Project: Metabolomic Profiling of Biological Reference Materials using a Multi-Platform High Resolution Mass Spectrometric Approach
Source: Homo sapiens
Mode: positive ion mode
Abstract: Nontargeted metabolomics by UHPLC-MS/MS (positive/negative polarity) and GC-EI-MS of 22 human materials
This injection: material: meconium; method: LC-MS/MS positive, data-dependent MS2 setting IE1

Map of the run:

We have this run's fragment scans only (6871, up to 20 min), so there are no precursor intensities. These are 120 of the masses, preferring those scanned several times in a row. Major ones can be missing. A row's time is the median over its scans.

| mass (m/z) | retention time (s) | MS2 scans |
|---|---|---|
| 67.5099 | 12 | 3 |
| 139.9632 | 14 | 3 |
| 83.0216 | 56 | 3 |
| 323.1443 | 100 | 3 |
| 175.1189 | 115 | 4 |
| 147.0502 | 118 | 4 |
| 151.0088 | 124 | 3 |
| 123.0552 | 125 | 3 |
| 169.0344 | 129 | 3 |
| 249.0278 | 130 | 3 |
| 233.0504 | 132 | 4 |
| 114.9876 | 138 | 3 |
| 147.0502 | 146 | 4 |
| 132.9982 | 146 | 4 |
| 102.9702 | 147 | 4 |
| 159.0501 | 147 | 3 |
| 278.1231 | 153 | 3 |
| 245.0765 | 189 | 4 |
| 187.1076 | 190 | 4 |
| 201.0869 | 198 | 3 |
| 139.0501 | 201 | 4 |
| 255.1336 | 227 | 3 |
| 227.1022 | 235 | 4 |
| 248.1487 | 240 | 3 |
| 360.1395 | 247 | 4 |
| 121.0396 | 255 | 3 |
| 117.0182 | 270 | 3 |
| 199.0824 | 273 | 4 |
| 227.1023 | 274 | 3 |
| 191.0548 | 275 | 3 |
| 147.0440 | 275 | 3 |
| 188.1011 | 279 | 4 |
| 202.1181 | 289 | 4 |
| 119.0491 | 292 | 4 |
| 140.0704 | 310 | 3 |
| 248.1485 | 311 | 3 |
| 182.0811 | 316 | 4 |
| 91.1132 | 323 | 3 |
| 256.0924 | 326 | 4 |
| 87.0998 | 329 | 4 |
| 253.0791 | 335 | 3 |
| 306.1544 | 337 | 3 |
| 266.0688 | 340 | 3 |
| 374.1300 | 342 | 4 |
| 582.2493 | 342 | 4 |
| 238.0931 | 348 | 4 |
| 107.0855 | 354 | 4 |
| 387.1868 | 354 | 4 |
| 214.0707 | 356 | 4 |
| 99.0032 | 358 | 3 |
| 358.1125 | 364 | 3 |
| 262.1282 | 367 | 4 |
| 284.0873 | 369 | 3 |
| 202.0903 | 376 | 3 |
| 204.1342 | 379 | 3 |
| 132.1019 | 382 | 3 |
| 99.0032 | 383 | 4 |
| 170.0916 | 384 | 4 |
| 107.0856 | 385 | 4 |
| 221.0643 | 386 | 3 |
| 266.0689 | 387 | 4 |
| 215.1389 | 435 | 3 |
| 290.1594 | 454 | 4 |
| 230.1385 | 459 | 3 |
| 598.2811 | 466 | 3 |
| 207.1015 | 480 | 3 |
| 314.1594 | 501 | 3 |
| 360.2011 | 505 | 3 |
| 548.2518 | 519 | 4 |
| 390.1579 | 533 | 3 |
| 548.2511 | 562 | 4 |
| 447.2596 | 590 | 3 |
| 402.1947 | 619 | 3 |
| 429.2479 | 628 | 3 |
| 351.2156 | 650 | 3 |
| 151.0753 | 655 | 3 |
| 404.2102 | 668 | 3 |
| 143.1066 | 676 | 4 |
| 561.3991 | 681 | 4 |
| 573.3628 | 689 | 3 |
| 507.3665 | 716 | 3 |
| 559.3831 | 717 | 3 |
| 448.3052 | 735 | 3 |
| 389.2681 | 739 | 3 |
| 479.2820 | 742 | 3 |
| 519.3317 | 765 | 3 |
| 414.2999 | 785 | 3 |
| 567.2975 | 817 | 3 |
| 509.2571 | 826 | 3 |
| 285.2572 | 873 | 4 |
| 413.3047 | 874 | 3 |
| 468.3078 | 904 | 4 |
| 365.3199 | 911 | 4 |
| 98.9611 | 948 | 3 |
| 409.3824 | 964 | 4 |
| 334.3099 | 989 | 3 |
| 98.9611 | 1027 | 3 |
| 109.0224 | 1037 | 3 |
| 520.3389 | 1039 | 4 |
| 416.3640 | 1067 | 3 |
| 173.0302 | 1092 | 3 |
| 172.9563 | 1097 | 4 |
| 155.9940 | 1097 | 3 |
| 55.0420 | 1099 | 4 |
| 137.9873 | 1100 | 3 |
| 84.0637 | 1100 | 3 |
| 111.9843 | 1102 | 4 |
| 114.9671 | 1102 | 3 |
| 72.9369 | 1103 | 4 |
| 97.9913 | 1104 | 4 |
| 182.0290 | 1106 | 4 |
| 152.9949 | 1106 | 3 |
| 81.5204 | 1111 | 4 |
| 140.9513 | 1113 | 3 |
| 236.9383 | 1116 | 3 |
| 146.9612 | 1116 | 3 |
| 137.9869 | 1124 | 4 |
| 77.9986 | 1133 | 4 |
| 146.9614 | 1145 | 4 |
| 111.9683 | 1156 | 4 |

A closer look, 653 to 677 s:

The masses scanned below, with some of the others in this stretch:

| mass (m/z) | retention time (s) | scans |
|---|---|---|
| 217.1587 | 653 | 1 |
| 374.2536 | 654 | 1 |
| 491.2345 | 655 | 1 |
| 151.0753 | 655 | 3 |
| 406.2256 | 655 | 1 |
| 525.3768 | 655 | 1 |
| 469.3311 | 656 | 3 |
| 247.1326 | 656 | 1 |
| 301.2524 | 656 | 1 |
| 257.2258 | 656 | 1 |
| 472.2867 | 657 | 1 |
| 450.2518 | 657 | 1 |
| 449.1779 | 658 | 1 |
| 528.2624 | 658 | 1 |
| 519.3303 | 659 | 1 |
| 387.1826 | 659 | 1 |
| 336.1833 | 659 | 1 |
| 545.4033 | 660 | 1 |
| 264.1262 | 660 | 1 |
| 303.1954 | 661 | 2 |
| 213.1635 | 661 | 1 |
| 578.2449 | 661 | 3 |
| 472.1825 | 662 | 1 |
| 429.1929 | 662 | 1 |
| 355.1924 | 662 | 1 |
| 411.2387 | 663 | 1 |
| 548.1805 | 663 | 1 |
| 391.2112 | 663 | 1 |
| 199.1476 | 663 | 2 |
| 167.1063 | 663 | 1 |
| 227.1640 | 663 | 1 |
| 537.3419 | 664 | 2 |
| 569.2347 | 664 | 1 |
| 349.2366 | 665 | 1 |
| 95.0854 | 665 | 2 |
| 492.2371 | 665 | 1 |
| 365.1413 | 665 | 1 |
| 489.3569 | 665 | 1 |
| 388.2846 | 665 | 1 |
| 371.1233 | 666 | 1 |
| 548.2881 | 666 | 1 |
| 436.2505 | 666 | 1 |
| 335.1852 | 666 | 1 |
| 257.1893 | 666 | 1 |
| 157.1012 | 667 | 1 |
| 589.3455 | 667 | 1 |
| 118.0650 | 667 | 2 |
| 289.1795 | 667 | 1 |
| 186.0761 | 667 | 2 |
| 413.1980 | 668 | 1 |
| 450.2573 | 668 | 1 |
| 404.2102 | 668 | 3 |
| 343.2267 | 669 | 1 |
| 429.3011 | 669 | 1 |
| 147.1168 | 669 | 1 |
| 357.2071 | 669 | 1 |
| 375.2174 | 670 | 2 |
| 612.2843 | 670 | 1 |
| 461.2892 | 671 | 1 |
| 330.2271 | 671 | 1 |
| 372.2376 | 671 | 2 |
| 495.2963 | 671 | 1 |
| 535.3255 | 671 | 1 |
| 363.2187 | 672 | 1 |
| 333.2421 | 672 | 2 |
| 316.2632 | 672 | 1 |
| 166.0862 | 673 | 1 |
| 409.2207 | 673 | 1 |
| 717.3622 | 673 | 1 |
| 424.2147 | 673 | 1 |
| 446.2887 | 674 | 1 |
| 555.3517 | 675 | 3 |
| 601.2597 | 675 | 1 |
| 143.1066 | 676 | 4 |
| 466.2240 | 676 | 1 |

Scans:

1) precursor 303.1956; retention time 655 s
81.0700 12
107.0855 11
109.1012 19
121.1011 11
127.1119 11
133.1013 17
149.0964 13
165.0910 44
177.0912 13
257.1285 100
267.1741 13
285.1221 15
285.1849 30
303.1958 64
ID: Best ion formula, uncertain: C19H27O3+.
Structure candidates for C19H26O3 [M+H]+, most likely first:
9alpha-hydroxy-androst-4-ene-3,17-dione, CC12CCC3(O)C(CCC4=CC(=O)CCC43C)C1CCC2=O 9%
7alpha-Hydroxyandrost-4-ene-3,17-dione, CC12CCC3C(C(O)CC4=CC(=O)CCC43C)C1CCC2=O 4%
4-Androsten-11beta-ol-3,17-dione, CC12CC(O)C3C(CCC4=CC(=O)CCC43C)C1CCC2=O 3%
not listed 84%
Assigned peaks:
81.0700 C6H9+
107.0855 C8H11+
109.1012 C8H13+
121.1011 C9H13+
127.1119 C8H15O+
133.1013 C10H13+
149.0964 C10H13O+
165.0910 C10H13O2+
177.0912 C11H13O2+
267.1741 C19H23O+ (loss of 2 H2O)
285.1849 C19H25O2+ (loss of H2O)
303.1958 precursor

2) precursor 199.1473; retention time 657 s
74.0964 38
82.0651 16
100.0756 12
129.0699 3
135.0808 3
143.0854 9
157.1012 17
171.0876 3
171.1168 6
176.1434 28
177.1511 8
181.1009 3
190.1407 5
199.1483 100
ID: Best ion formula, uncertain: C15H19+. A better scan would help confirm this.

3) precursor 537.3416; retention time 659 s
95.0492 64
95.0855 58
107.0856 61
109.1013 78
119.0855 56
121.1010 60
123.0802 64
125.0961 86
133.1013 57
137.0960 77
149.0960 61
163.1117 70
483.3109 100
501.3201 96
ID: C30H49O8+; most likely C30H48O8 as [M+H]+. No structure assigned.
Assigned peaks:
95.0492 C6H7O+
95.0855 C7H11+
107.0856 C8H11+
109.1013 C8H13+
119.0855 C9H11+
121.1010 C9H13+
123.0802 C8H11O+
125.0961 C8H13O+
133.1013 C10H13+
137.0960 C9H13O+
149.0960 C10H13O+
163.1117 C11H15O+
483.3109 C30H43O5+ (loss of 3 H2O)
501.3201 C30H45O6+ (loss of 2 H2O)

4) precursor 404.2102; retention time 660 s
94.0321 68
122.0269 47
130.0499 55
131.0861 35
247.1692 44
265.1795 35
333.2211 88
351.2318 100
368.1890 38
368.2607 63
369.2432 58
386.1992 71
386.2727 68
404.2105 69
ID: Neutral losses: H2O to 386.1992, 2 H2O to 368.1890. By mass alone: 131.0861 C10H11+, 130.0499 C5H8NO3+. No confident formula. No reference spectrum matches.

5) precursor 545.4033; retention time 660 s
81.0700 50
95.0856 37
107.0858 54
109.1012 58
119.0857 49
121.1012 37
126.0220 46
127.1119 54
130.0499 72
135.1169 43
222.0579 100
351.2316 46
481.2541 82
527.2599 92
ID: By mass alone: 135.1169 C10H15+, 130.0499 C5H8NO3+, 127.1119 C8H15O+, 121.1012 C9H13+, 119.0857 C9H11+, 109.1012 C8H13+, 107.0858 C8H11+, 95.0856 C7H11+, 81.0700 C6H9+. No confident formula. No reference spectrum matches.

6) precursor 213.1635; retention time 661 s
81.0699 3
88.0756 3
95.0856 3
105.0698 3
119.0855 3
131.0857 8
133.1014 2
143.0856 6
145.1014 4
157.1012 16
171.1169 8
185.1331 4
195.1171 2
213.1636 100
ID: Neutral losses: C2H4 to 185.1331, C3H6 to 171.1169, C4H8 to 157.1012, C5H8 to 145.1014. By mass alone: 171.1169 C13H15+, 157.1012 C12H13+, 145.1014 C11H13+, 143.0856 C11H11+, 133.1014 C10H13+, 131.0857 C10H11+, 119.0855 C9H11+, 105.0698 C8H9+, 95.0856 C7H11+, 81.0699 C6H9+. No confident formula. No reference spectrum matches.

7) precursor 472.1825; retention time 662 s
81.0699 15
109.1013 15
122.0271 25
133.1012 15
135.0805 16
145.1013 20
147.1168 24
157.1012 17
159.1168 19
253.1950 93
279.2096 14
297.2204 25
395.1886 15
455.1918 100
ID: By mass alone: 159.1168 C12H15+, 157.1012 C12H13+, 147.1168 C11H15+, 145.1013 C11H13+, 135.0805 C9H11O+, 133.1012 C10H13+, 109.1013 C8H13+, 81.0699 C6H9+. No confident formula. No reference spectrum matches.

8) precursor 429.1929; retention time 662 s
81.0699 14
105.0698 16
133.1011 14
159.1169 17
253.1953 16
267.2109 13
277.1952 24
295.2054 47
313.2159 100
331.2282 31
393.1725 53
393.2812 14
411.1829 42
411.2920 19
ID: Neutral losses: H2O to 411.1829, 2 H2O to 393.1725. By mass alone: 159.1169 C12H15+, 133.1011 C10H13+, 105.0698 C8H9+, 81.0699 C6H9+. Candidate ion formulas, none certain: C24H30ClN2O3+ 0.26. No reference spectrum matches.

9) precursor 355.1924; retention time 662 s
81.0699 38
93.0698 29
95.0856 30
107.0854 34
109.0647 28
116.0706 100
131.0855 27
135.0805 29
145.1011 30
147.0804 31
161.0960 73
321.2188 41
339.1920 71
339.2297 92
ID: By mass alone: 145.1011 C11H13+, 135.0805 C9H11O+, 131.0855 C10H11+, 116.0706 C5H10NO2+, 109.0647 C7H9O+, 107.0854 C8H11+, 95.0856 C7H11+, 93.0698 C7H9+, 81.0699 C6H9+. No confident formula. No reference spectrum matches.

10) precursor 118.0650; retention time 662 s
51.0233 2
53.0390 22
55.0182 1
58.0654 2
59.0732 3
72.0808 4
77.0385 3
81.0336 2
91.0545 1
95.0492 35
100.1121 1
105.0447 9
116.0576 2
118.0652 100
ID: The ion is C8H8N+.

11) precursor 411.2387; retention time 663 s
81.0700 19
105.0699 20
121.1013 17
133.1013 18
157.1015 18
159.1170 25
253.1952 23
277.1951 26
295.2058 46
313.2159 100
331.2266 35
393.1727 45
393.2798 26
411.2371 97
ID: Best ion formula, uncertain: C22H35O7+. Another ion of the same compound would help confirm this.
Assigned peaks:
81.0700 C6H9+
105.0699 C8H9+
121.1013 C9H13+
133.1013 C10H13+
157.1015 C12H13+
159.1170 C12H15+
253.1952 C19H25+
277.1951 C21H25+
295.2058 C21H27O+
313.2159 C21H29O2+
331.2266 C21H31O3+ (loss of CH4O4)
411.2371 precursor

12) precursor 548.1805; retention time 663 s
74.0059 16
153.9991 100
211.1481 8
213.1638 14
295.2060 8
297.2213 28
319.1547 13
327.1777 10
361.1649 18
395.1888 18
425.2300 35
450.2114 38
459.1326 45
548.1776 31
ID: No confident formula. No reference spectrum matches.

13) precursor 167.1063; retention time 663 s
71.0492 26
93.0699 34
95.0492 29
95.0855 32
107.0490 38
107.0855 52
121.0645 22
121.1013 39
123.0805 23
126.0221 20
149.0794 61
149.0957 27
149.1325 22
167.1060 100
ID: C10H15O2+; most likely C10H14O2 as [M+H]+. No structure assigned.
Assigned peaks:
71.0492 C4H7O+ (loss of C6H8O)
93.0699 C7H9+ (loss of C3H6O2)
95.0492 C6H7O+ (loss of C4H8O)
95.0855 C7H11+ (loss of C3H4O2)
107.0490 C7H7O+ (loss of C3H8O)
107.0855 C8H11+ (loss of C2H4O2)
121.0645 C8H9O+ (loss of C2H6O)
121.1013 C9H13+ (loss of CH2O2)
123.0805 C8H11O+ (loss of C2H4O)
149.0957 C10H13O+ (loss of H2O)
167.1060 precursor

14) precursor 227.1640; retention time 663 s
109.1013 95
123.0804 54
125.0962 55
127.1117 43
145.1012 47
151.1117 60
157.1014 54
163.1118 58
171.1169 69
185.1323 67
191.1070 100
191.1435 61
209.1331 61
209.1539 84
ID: C13H23O3+; most likely C13H22O3 as [M+H]+. No structure assigned.
Assigned peaks:
109.1013 C8H13+
123.0804 C8H11O+
125.0962 C8H13O+
127.1117 C8H15O+
145.1012 C11H13+
151.1117 C10H15O+ (loss of C3H8O2)
157.1014 C12H13+
163.1118 C11H15O+
191.1435 C13H19O+ (loss of 2 H2O)
209.1539 C13H21O2+ (loss of H2O)

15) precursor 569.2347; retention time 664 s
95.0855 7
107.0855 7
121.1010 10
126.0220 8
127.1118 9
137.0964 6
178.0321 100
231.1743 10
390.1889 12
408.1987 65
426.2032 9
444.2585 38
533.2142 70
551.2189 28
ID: Neutral losses: 2 H2O to 533.2142. By mass alone: 137.0964 C9H13O+, 127.1118 C8H15O+, 121.1010 C9H13+, 107.0855 C8H11+, 95.0855 C7H11+. No confident formula. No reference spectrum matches.

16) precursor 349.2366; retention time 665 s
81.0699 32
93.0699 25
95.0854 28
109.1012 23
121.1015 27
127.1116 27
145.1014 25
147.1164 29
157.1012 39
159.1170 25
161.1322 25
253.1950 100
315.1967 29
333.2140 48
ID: C21H33O4+; most likely C21H32O4 as [M+H]+. No structure assigned.
Structure candidates for C21H32O4 [M+H]+, most likely first:
17alpha,21-Dihydroxypregnenolone, CC12CCC(O)CC1=CCC1C2CCC2(C)C1CCC2(O)C(=O)CO 14%
5beta-dihydrocorticosterone, CC12CC(O)C3C(CCC4CC(=O)CCC43C)C1CCC2C(=O)CO 4%
CC(=O)OC1CC(O)CC2=CCC3C4CCC(O)C4(C)CCC3C21C 3%
not listed 79%
Assigned peaks:
81.0699 C6H9+
93.0699 C7H9+
95.0854 C7H11+
109.1012 C8H13+
121.1015 C9H13+
127.1116 C8H15O+
145.1014 C11H13+
147.1164 C11H15+
157.1012 C12H13+
159.1170 C12H15+
161.1322 C12H17+
253.1950 C19H25+

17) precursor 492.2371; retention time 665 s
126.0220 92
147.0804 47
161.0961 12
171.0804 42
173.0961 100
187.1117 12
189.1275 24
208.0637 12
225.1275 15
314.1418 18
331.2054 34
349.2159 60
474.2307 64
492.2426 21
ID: No confident formula. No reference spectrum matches.

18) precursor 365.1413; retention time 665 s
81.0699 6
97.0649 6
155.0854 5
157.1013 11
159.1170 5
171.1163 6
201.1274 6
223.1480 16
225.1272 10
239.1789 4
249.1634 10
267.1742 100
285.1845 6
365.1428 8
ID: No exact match. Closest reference: testosterone sulfate, CC12CCC(=O)C=C1CCC1C2CCC2(C)C(OS(=O)(=O)O)CCC12 ([M+H]+ 369.1730), shifted by -4.0313 (-H4). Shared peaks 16, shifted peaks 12. That gives C19H24O5S ([M+H]+). The scaffold is a hypothesis.
Assigned peaks:
81.0699 C6H9+
97.0649 C6H9O+
155.0854 C12H11+
157.1013 C12H13+
159.1170 C12H15+
171.1163 C13H15+
225.1272 C16H17O+
239.1789 C18H23+
267.1742 C19H23O+ (loss of H2O4S)
285.1845 C19H25O2+ (loss of SO3)
365.1428 precursor

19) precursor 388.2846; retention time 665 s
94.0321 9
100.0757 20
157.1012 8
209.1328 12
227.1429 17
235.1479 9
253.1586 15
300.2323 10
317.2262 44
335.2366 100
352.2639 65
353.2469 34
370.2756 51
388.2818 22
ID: The ion is C24H38NO3+.
Assigned peaks:
100.0757 C5H10NO+
157.1012 C12H13+
209.1328 C16H17+
227.1429 C16H19O+
300.2323 C20H30NO+ (loss of C4H8O2)
317.2262 C24H29+
335.2366 C24H31O+ (loss of 2 H2O + NH3)
352.2639 C24H34NO+ (loss of 2 H2O)
353.2469 C24H33O2+ (loss of H2O + NH3)
388.2818 precursor

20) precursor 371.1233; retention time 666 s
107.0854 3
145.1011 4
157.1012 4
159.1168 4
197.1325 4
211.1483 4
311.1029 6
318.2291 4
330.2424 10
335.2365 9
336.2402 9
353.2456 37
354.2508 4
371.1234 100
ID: Neutral losses: C2H4O2 to 311.1029. By mass alone: 159.1168 C12H15+, 157.1012 C12H13+, 145.1011 C11H13+, 107.0854 C8H11+. No confident formula. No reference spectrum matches.

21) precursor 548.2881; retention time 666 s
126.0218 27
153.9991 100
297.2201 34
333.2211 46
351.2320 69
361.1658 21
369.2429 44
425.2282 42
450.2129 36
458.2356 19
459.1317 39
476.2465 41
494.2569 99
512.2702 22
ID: The ion is C26H46NO9S+.
Assigned peaks:
126.0218 C2H8NO3S+
153.9991 C2H4NO7+
333.2211 C24H29O+
351.2320 C24H31O2+
369.2429 C24H33O3+
458.2356 C26H36NO4S+
476.2465 C26H38NO5S+
494.2569 C26H40NO6S+ (loss of 3 H2O)

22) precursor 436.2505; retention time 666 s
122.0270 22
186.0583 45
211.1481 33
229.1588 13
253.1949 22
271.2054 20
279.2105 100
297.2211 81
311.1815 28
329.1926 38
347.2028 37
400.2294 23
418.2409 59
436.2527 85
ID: The ion is C24H38NO4S+.
Assigned peaks:
122.0270 C3H8NO2S+
186.0583 C8H12NO2S+
211.1481 C16H19+
229.1588 C16H21O+
253.1949 C19H25+
271.2054 C19H27O+
279.2105 C21H27+
297.2211 C21H29O+
329.1926 C21H29OS+
347.2028 C21H31O2S+ (loss of C3H7NO2)
400.2294 C24H34NO2S+ (loss of 2 H2O)
418.2409 C24H36NO3S+ (loss of H2O)
436.2527 precursor

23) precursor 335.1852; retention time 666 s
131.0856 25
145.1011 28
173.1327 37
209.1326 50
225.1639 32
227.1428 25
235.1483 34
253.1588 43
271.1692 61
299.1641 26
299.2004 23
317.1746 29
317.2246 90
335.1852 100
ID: The ion is C19H27O5+.
Assigned peaks:
131.0856 C10H11+
145.1011 C11H13+
173.1327 C13H17+
209.1326 C16H17+
225.1639 C17H21+
227.1428 C16H19O+
235.1483 C18H19+
253.1588 C18H21O+
271.1692 C18H23O2+ (loss of CH2O2 + H2O)
299.1641 C19H23O3+ (loss of 2 H2O)
317.1746 C19H25O4+ (loss of H2O)
335.1852 precursor

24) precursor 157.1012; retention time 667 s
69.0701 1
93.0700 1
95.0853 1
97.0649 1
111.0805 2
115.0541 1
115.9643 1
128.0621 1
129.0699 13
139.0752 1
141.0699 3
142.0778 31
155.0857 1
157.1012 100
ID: The ion is C12H13+.
Assigned peaks:
115.0541 C9H7+ (loss of C3H6)
129.0699 C10H9+ (loss of C2H4)
141.0699 C11H9+ (loss of CH4)
142.0778 C11H10+•
157.1012 precursor

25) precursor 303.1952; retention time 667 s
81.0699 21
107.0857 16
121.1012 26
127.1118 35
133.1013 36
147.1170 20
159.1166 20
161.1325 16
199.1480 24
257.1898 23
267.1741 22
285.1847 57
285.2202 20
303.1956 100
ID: The ion is C19H27O3+.
Structure candidates for C19H26O3 [M+H]+, most likely first:
CC12CCC3C(CCC4CC(=O)C(=O)CC43C)C1CCC2=O 7%
formestane, CC12CCC3C(CCC4=C(O)C(=O)CCC43C)C1CCC2=O 5%
5alpha-androstan-1,3,17-trione, CC12CCC3C(CCC4CC(=O)CC(=O)C43C)C1CCC2=O 4%
CC12CCC3C(CC(=O)C4CC(=O)CCC43C)C1CC(=O)C2 3%
not listed 81%
Assigned peaks:
81.0699 C6H9+
107.0857 C8H11+
121.1012 C9H13+
127.1118 C8H15O+
133.1013 C10H13+
147.1170 C11H15+
159.1166 C12H15+
161.1325 C12H17+
199.1480 C15H19+
257.1898 C18H25O+ (loss of CH2O2)
267.1741 C19H23O+ (loss of 2 H2O)
285.1847 C19H25O2+ (loss of H2O)
303.1956 precursor

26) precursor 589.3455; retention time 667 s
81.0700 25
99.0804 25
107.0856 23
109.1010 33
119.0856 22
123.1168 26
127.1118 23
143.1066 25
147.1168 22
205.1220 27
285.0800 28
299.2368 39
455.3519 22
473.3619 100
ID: By mass alone: 147.1168 C11H15+, 143.1066 C8H15O2+, 127.1118 C8H15O+, 123.1168 C9H15+, 119.0856 C9H11+, 109.1010 C8H13+, 107.0856 C8H11+, 99.0804 C6H11O+, 81.0700 C6H9+. No confident formula. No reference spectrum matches.

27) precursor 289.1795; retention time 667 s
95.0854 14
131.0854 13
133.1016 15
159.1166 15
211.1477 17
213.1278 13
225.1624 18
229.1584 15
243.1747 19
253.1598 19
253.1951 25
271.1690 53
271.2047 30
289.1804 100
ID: The ion is C18H25O3+.
Assigned peaks:
95.0854 C7H11+
131.0854 C10H11+
133.1016 C10H13+
159.1166 C12H15+
211.1477 C16H19+ (loss of C2H6O3)
213.1278 C15H17O+ (loss of C3H8O2)
229.1584 C16H21O+ (loss of C2H4O2)
243.1747 C17H23O+ (loss of CH2O2)
271.1690 C18H23O2+ (loss of H2O)
289.1804 precursor

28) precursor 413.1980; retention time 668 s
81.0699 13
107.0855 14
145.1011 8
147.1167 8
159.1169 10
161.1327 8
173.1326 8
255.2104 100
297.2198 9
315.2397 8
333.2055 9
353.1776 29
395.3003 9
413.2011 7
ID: Neutral losses: C2H4O2 to 353.1776. By mass alone: 173.1326 C13H17+, 161.1327 C12H17+, 159.1169 C12H15+, 147.1167 C11H15+, 145.1011 C11H13+, 107.0855 C8H11+, 81.0699 C6H9+. Candidate ion formulas, none certain: C21H33O6S+ 0.26; C24H30ClN2O2+ 0.12. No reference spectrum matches.

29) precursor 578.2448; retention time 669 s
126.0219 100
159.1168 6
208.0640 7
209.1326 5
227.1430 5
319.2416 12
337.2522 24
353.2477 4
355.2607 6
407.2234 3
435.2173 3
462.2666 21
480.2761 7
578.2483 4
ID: The ion is C26H44NO9S2+.
Assigned peaks:
126.0219 C2H8NO3S+
159.1168 C12H15+
208.0640 C7H14NO4S+
209.1326 C16H17+
227.1430 C16H19O+
319.2416 C24H31+
337.2522 C24H33O+
353.2477 C24H33O2+
480.2761 C26H42NO5S+ (loss of H2O4S)
578.2483 precursor

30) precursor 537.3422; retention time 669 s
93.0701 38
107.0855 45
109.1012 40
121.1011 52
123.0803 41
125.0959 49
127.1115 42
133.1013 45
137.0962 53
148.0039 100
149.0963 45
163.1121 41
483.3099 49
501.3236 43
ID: C30H49O8+; most likely C30H48O8 as [M+H]+. No structure assigned.
Assigned peaks:
93.0701 C7H9+
107.0855 C8H11+
109.1012 C8H13+
121.1011 C9H13+
123.0803 C8H11O+
125.0959 C8H13O+
127.1115 C8H15O+
133.1013 C10H13+
137.0962 C9H13O+
149.0963 C10H13O+
163.1121 C11H15O+
483.3099 C30H43O5+ (loss of 3 H2O)

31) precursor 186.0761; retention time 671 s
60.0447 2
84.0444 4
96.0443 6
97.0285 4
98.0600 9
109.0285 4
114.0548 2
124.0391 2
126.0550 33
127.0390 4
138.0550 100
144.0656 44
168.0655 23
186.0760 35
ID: The ion is C8H12NO4+. Likely class: Organooxygen compounds.
Assigned peaks:
96.0443 C5H6NO+ (loss of C3H6O3)
98.0600 C5H8NO+ (loss of C3H4O3)
109.0285 C6H5O2+ (loss of C2H7NO2)
126.0550 C6H8NO2+ (loss of C2H4O2)
138.0550 C7H8NO2+ (loss of CH4O2)
144.0656 C6H10NO3+ (loss of C2H2O)
168.0655 C8H10NO3+ (loss of H2O)
186.0760 precursor

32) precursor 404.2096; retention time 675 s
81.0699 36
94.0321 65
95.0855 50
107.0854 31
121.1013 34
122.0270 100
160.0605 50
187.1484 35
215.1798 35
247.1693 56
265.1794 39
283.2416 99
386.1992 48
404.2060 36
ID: Best ion formula, uncertain: C19H34NO6S+.
Assigned peaks:
81.0699 C6H9+
94.0321 C2H8NOS+
95.0855 C7H11+
107.0854 C8H11+
121.1013 C9H13+
122.0270 C3H8NO2S+
160.0605 C6H10NO4+
187.1484 C14H19+
215.1798 C16H23+
247.1693 C16H23O2+
265.1794 C16H25O3+
386.1992 C19H32NO5S+ (loss of H2O)
404.2060 precursor

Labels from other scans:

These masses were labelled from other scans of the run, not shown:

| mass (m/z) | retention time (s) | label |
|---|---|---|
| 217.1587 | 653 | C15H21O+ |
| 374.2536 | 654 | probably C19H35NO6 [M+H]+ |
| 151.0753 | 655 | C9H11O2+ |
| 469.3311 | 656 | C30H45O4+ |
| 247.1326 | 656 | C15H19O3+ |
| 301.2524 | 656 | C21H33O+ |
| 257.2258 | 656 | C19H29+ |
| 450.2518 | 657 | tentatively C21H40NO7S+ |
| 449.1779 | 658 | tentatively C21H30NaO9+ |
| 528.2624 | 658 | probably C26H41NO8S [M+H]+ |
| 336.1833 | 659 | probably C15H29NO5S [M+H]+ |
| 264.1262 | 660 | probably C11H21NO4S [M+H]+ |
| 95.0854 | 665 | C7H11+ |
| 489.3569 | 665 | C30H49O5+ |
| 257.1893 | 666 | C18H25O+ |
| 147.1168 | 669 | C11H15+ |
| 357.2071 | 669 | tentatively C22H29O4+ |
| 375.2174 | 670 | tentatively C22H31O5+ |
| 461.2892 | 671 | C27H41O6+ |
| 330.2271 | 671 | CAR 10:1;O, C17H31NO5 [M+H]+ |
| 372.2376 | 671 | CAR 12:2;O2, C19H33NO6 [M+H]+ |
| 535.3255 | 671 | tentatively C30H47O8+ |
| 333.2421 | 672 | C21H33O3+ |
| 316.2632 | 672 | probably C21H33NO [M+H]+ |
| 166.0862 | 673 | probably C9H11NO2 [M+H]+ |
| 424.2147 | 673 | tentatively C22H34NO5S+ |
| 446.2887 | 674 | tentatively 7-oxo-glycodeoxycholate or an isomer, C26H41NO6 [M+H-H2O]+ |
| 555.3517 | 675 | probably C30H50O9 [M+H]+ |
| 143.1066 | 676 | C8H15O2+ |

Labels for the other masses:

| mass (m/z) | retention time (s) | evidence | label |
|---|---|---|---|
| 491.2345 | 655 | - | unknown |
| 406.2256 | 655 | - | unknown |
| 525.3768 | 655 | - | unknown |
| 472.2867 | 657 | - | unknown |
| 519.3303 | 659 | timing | probably [M+H-H2O]+ of the molecule that gives 537.3419 (C30H48O8) |
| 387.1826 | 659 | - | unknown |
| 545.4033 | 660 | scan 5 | unknown |
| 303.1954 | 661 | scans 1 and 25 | tentatively C19H27O3+ |
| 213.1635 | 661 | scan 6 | unknown |
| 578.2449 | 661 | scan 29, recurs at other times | C26H44NO9S2+ (perhaps background, or a peak's tail) |
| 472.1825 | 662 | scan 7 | unknown |
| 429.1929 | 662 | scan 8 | unknown |
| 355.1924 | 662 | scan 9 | unknown |
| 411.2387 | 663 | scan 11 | tentatively C22H35O7+ |
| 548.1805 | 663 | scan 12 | unknown |
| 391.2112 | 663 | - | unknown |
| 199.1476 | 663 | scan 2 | tentatively C15H19+ |
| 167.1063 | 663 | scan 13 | probably C10H14O2 [M+H]+ |
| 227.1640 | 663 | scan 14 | probably C13H22O3 [M+H]+ |
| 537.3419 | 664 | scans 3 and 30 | probably C30H48O8 [M+H]+ |
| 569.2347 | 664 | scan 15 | unknown |
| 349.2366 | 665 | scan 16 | probably C21H32O4 [M+H]+ |
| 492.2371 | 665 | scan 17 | unknown |
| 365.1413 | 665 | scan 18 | probably C19H24O5S [M+H]+ |
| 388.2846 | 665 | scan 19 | C24H38NO3+ |
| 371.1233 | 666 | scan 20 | unknown |
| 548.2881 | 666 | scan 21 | C26H46NO9S+ |
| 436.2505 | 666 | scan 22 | C24H38NO4S+ |
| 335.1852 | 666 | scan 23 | C19H27O5+ |
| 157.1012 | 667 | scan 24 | C12H13+ |
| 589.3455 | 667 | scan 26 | unknown |
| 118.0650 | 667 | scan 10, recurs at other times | probably C8H8N+ (perhaps background, or a peak's tail) |
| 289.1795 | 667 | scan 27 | C18H25O3+ |
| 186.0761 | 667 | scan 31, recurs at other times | C8H12NO4+ (perhaps background, or a peak's tail) |
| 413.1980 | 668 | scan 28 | unknown |
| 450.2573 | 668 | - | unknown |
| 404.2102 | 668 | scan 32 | tentatively C19H34NO6S+ |
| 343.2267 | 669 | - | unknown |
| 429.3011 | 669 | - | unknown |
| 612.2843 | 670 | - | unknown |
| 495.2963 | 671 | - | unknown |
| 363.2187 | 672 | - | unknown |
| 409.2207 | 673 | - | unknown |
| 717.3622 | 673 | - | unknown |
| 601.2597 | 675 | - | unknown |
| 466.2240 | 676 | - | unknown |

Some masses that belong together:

- At 664 s, 2 masses probably come from one molecule, C30H48O8: 537.3419 [M+H]+ and 519.3303 [M+H-H2O]+.